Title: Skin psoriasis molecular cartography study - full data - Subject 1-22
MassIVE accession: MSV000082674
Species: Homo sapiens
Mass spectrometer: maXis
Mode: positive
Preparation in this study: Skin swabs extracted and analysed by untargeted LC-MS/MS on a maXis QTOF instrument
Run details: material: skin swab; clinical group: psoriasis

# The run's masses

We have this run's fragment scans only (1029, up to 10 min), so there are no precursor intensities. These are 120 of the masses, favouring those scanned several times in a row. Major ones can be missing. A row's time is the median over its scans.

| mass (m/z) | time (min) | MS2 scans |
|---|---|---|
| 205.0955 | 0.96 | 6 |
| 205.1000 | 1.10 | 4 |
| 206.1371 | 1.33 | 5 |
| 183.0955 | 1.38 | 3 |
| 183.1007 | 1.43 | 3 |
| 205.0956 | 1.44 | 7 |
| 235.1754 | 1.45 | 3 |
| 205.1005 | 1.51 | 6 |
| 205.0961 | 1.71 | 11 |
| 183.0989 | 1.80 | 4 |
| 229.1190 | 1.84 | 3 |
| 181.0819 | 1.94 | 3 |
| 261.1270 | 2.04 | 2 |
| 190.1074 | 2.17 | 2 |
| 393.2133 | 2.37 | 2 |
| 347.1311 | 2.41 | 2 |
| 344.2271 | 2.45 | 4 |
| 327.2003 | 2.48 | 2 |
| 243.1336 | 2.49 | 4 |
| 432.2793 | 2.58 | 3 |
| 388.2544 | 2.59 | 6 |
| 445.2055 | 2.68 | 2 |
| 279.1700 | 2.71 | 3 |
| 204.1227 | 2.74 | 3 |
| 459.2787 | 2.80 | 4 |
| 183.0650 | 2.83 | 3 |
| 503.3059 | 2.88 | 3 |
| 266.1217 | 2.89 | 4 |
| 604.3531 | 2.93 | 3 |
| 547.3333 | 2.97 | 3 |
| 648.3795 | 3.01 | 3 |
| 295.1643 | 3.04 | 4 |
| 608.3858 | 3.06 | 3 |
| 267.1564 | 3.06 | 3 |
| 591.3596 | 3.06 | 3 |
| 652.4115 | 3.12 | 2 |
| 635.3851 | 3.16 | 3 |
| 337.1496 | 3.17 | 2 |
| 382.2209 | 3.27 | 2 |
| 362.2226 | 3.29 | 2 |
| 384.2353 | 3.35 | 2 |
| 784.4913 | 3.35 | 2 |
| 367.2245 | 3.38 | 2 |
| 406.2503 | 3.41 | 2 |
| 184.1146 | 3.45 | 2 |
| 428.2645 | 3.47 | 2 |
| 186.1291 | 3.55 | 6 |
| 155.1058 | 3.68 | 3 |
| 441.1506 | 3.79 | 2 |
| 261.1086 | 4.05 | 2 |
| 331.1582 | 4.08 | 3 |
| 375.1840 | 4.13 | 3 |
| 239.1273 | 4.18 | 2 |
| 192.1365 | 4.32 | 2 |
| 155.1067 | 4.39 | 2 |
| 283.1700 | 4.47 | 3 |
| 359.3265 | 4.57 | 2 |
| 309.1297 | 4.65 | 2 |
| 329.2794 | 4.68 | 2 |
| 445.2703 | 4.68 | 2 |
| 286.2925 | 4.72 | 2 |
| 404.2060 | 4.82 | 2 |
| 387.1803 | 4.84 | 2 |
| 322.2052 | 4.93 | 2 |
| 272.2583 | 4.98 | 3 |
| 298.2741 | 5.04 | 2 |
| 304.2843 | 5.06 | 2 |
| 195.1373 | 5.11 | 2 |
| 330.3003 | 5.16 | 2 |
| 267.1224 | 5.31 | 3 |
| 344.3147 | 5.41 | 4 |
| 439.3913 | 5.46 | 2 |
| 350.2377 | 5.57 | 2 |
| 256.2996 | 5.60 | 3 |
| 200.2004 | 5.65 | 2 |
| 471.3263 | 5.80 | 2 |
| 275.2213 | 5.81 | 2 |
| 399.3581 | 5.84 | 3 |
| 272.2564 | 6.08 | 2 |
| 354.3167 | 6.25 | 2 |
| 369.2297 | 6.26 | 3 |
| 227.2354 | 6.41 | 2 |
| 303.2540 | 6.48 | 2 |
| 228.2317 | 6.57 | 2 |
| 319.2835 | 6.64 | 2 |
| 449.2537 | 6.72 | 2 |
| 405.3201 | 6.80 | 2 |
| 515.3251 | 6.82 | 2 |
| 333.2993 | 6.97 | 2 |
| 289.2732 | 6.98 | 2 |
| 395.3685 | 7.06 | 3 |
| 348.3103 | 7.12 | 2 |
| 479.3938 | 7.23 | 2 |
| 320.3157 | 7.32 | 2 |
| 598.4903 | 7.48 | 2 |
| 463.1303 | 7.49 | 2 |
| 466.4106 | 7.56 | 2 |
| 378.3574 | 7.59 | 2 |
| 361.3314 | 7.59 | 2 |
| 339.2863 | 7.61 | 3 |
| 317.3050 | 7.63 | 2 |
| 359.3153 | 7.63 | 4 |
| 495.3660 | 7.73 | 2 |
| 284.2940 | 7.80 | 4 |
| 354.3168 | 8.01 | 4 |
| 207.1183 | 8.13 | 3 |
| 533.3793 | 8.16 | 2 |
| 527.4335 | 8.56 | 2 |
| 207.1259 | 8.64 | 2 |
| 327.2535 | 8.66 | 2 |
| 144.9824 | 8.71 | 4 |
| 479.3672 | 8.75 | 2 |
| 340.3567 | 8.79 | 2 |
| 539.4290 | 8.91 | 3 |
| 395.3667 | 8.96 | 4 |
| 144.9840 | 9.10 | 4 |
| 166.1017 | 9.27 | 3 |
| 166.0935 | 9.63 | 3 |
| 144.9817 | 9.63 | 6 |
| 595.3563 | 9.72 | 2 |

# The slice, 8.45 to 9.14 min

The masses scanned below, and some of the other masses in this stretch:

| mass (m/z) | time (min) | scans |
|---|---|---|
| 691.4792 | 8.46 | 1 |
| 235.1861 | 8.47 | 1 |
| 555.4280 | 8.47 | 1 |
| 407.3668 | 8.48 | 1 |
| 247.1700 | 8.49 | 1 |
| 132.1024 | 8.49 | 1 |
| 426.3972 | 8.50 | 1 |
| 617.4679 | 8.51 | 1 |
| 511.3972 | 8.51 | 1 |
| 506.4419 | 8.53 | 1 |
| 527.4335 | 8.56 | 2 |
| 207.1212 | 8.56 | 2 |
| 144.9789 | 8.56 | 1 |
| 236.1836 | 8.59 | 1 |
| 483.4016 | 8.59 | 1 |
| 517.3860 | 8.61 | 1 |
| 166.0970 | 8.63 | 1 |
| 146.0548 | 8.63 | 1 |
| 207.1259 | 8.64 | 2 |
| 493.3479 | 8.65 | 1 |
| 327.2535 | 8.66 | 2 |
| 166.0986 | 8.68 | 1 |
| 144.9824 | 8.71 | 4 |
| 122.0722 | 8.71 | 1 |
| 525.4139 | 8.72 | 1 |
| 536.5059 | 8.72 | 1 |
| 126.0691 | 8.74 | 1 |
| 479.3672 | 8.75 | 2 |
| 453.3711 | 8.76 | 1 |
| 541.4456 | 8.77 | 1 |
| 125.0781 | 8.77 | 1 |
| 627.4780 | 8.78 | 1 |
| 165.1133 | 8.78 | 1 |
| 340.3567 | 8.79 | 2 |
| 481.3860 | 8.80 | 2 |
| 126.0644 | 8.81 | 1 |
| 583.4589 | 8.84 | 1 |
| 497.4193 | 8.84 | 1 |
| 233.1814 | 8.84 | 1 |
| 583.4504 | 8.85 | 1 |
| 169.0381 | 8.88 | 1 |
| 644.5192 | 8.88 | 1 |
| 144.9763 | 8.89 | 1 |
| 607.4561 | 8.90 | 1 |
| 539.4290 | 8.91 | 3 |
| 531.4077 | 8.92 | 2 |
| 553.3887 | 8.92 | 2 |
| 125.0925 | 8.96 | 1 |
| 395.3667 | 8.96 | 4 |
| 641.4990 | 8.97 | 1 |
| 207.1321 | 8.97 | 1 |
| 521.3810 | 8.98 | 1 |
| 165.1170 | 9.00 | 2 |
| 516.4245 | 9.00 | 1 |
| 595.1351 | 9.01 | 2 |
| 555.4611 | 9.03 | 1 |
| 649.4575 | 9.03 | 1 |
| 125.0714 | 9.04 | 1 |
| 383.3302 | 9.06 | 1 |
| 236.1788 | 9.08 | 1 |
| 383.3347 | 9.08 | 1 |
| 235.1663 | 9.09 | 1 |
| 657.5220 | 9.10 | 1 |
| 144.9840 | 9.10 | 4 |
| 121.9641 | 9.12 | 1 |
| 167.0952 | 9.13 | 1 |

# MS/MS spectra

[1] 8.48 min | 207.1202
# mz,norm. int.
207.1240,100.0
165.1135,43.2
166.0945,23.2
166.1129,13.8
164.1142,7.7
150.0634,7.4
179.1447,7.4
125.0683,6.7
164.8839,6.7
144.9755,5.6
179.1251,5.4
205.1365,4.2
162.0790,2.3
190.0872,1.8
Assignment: Precursor loses CO to 179.1251, HNCO to 164.1142.

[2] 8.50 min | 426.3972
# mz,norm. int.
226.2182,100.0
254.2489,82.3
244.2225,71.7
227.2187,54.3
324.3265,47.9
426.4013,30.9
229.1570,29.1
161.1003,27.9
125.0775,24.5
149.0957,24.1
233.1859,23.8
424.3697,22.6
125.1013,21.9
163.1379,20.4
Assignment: Tentative composition C26H52NO3+. This scan alone may not settle the call.

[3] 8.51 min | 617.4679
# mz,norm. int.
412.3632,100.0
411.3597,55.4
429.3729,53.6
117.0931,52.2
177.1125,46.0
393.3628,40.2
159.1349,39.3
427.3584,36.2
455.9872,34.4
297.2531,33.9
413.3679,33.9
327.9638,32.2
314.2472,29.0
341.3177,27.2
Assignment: Not annotated.

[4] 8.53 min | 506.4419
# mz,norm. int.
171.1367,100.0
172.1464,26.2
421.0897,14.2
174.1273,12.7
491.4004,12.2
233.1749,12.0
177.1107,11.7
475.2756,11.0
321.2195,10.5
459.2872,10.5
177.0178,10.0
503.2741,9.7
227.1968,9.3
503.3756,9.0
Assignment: Tentative composition C28H60NO6+. This scan alone may not settle the call.
Possible structures for C28H56O6 [M+NH4]+ (probability): CCCCCCCCC=CCCCCCCCCOCCOCCOCCOCCOCCO 0.32; other 0.68
Fragment ions: 233.1749: C12H25O4+; 174.1273: C12H16N+; 171.1367: C10H19O2+

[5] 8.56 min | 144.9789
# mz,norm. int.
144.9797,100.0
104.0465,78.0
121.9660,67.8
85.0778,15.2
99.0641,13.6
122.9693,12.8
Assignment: Reads as inorganic or metal-containing ion.

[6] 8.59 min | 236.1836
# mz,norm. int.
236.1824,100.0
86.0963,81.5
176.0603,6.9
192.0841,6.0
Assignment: Likely formula C14H22N2O ([M+H]+, ion C14H23N2O+). What was isolated is the M+1 isotope of that ion.

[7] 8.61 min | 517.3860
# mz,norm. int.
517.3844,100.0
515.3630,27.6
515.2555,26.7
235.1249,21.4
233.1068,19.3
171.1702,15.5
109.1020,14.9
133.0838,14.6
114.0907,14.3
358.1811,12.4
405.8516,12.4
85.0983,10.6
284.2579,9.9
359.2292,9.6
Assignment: Ion formula C30H54NaO5+; adduct and structure open. This scan alone may not settle the call. Much of the strong signal is not assigned to this ion.

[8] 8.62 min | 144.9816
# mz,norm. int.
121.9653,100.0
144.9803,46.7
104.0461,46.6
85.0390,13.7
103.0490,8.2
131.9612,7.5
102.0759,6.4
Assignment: Tentative composition C2H7ClO3P+. This scan alone may not settle the call. Much of the strong signal is not assigned to this ion.

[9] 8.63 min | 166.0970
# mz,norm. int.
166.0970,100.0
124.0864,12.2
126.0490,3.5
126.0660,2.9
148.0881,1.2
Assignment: Likely formula C8H11N3O ([M+H]+, ion C8H12N3O+).
Possible structures for C8H11N3O [M+H]+ (probability): CC(=O)Nc1ccc(C)c(N)n1 (in silico) 0.10; CC(=O)Nc1cc(C)cc(N)n1 (in silico) 0.04; CC(=O)Nc1nc(N)ccc1C (in silico) 0.04; other 0.82
Fragment ions: 166.0970: precursor; 126.0660: C5H8N3O+ (loss of C3H4); 124.0864: C6H10N3+ (loss of C2H2O)

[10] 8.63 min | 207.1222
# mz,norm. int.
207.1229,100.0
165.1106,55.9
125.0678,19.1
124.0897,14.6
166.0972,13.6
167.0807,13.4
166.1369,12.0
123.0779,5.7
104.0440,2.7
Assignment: Ion formula C10H15N4O+; adduct and structure open. This scan alone may not settle the call.

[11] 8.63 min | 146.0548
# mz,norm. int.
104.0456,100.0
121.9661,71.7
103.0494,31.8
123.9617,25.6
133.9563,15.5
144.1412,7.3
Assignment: Precursor loses HNCO to 103.0494. Fragments with one fitting formula: 103.0494 C3H7N2O2+.

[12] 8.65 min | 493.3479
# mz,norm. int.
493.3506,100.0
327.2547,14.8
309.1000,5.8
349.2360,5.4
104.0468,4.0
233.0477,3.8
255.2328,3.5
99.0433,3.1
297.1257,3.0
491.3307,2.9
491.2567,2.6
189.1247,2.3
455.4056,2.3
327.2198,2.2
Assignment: Tentative composition C27H50NaO6+.

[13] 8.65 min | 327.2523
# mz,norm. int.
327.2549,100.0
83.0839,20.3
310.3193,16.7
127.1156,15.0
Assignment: Ion formula C19H35O4+; adduct and structure open. This scan alone may not settle the call.

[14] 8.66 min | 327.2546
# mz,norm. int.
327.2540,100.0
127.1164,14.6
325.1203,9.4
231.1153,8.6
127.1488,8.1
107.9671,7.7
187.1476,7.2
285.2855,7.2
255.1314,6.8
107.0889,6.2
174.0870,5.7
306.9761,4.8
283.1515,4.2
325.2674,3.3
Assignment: Tentative composition C19H35O4+. This scan alone may not settle the call.

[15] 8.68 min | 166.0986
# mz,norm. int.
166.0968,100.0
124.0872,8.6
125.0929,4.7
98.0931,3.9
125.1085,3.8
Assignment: Tentative composition C8H12N3O+. This scan alone may not settle the call.

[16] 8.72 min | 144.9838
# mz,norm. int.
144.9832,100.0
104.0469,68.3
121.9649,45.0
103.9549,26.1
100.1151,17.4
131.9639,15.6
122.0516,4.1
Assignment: Tentative composition C5H2N2NaS+. Much of the strong signal is not assigned to this ion.

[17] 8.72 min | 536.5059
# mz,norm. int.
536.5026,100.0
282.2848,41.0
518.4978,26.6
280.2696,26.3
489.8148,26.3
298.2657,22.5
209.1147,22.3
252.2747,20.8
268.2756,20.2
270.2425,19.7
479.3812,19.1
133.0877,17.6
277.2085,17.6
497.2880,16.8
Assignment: Tentative composition C34H66NO3+. This scan alone may not settle the call. Much of the strong signal is not assigned to this ion.

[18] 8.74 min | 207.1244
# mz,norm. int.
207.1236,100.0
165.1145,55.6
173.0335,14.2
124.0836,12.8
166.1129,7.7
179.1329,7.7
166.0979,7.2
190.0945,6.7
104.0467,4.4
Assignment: Ion formula C10H15N4O+; adduct and structure open. This scan alone may not settle the call.

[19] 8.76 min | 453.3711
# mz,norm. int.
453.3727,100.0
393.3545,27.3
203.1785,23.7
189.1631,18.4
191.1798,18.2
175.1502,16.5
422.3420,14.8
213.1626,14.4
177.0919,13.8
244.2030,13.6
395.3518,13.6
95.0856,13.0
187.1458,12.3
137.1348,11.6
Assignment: Ion formula C31H49O2+; adduct and structure open.

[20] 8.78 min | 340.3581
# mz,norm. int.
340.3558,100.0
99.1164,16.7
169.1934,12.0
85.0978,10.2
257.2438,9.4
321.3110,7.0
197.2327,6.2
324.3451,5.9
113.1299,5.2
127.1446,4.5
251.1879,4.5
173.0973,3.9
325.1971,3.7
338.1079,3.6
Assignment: Tentative composition C22H46NO+.

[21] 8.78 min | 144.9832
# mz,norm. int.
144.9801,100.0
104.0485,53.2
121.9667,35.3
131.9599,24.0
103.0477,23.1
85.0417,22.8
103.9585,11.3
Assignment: Reads as inorganic or metal-containing ion.

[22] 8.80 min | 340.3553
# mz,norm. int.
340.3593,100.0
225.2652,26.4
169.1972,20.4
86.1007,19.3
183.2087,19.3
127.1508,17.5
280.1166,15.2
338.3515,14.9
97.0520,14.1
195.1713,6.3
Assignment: Tentative composition C22H46NO+. This scan alone may not settle the call.

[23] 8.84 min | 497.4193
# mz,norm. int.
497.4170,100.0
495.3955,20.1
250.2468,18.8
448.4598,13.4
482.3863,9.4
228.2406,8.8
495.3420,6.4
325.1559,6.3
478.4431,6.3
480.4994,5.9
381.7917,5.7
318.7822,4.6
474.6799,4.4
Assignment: Tentative composition C30H57O5+. Another ion of the same compound would help confirm this.

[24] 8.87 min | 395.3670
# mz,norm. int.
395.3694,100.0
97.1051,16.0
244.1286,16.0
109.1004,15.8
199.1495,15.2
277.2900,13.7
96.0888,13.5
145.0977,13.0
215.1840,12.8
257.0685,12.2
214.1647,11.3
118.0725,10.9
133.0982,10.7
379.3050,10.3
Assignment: Ion formula C29H47+; adduct and structure open. This scan alone may not settle the call.

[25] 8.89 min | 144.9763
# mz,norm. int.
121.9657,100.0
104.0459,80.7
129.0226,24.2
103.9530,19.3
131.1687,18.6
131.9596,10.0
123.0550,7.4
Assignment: Reads as inorganic or metal-containing ion.

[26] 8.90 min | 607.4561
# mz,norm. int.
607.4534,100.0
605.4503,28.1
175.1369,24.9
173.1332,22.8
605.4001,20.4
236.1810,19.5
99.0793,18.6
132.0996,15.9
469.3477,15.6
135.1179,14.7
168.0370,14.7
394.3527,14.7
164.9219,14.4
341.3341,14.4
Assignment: Fragments with one fitting formula: 173.1332 C13H17+, 135.1179 C10H15+.

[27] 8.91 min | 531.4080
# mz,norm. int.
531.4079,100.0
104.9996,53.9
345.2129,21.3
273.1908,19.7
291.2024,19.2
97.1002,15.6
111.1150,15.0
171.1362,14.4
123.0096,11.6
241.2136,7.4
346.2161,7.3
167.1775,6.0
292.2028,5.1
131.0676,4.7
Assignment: Ion formula C30H59O5S+; adduct and structure open. This scan alone may not settle the call.

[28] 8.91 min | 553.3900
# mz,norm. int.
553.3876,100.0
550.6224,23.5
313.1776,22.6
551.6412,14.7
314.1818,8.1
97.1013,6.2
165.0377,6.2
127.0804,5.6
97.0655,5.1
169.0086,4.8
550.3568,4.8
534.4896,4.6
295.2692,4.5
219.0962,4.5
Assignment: Tentative composition C33H54NaO5+. This scan alone may not settle the call.

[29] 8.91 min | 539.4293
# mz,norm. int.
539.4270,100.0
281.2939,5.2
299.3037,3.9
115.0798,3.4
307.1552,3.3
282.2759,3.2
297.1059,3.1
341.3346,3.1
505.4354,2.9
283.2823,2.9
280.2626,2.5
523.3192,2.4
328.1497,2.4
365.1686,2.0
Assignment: Tentative composition C32H59O6+. The call may need more than this one scan.

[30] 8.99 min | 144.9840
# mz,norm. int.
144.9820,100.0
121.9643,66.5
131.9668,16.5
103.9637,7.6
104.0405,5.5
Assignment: Tentative composition C5H2N2NaS+. This scan alone may not settle the call.

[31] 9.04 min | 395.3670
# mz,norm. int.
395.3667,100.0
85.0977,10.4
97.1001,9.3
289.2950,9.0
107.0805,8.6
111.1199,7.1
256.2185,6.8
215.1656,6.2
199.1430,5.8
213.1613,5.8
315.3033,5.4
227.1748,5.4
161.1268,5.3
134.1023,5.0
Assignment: Tentative composition C27H48Na+. This scan alone may not settle the call.

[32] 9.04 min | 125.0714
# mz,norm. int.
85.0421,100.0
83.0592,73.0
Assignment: Tentative composition C6H9N2O+. Possibly formed in the source.

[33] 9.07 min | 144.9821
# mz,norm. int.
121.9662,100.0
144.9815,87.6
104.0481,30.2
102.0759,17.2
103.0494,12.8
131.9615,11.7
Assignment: Tentative composition C2H7ClO3P+. Much of the strong signal is not assigned to this ion.

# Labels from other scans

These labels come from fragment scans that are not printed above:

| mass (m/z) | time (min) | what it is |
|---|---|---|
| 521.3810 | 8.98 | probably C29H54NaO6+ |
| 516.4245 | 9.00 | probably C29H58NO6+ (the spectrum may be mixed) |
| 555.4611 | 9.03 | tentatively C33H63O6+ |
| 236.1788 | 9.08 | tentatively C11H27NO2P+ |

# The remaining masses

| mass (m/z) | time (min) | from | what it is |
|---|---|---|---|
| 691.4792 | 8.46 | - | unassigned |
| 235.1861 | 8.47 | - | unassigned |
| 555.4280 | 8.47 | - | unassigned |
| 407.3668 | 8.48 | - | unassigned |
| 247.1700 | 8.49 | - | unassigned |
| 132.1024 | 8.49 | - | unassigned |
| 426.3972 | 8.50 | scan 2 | tentatively C26H52NO3+ |
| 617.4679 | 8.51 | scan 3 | unassigned |
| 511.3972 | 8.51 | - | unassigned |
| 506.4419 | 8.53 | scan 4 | tentatively C28H60NO6+ |
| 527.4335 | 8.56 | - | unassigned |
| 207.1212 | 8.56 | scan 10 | probably C10H15N4O+ |
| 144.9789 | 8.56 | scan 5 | probably an inorganic or metal-containing ion |
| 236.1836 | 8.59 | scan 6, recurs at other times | perhaps an isotope peak of C14H23N2O+ (perhaps background, or a peak's tail) |
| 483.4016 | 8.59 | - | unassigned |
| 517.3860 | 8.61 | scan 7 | probably C30H54NaO5+ (the spectrum may be mixed) |
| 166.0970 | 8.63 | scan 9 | probably C8H11N3O [M+H]+ |
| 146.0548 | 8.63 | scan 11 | unassigned |
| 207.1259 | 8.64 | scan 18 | probably C10H15N4O+ |
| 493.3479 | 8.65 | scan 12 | tentatively C27H50NaO6+ |
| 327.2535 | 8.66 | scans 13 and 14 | probably C19H35O4+ |
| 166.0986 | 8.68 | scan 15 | tentatively C8H12N3O+ |
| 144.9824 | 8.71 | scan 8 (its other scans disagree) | tentatively C2H7ClO3P+ (the spectrum may be mixed) |
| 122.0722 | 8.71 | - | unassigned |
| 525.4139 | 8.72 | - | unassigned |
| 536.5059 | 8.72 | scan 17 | tentatively C34H66NO3+ (the spectrum may be mixed) |
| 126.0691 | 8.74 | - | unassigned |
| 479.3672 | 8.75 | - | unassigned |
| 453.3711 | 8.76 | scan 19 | probably C31H49O2+ |
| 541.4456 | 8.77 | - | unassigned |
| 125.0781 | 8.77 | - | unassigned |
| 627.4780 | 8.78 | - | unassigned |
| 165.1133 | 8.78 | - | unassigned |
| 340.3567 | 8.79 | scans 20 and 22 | tentatively C22H46NO+ |
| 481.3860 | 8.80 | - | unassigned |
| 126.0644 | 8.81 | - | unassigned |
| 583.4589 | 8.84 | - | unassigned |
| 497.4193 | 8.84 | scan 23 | tentatively C30H57O5+ |
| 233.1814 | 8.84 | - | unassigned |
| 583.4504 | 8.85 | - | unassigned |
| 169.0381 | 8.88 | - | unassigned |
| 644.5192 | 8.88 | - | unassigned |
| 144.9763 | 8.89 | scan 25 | probably an inorganic or metal-containing ion |
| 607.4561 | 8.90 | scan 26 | unassigned |
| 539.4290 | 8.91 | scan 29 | tentatively C32H59O6+ |
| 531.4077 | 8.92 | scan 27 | probably C30H59O5S+ |
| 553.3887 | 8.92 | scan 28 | tentatively C33H54NaO5+ |
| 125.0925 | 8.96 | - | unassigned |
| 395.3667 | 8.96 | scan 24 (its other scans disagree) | probably C29H47+ |
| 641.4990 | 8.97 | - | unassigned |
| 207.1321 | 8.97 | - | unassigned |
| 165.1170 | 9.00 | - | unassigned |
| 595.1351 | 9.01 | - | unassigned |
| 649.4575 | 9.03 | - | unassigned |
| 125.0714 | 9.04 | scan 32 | tentatively C6H9N2O+ |
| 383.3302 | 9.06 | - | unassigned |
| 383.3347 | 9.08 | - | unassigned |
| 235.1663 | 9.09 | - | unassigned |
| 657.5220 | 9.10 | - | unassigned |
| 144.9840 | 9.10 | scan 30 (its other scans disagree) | tentatively C5H2N2NaS+ |
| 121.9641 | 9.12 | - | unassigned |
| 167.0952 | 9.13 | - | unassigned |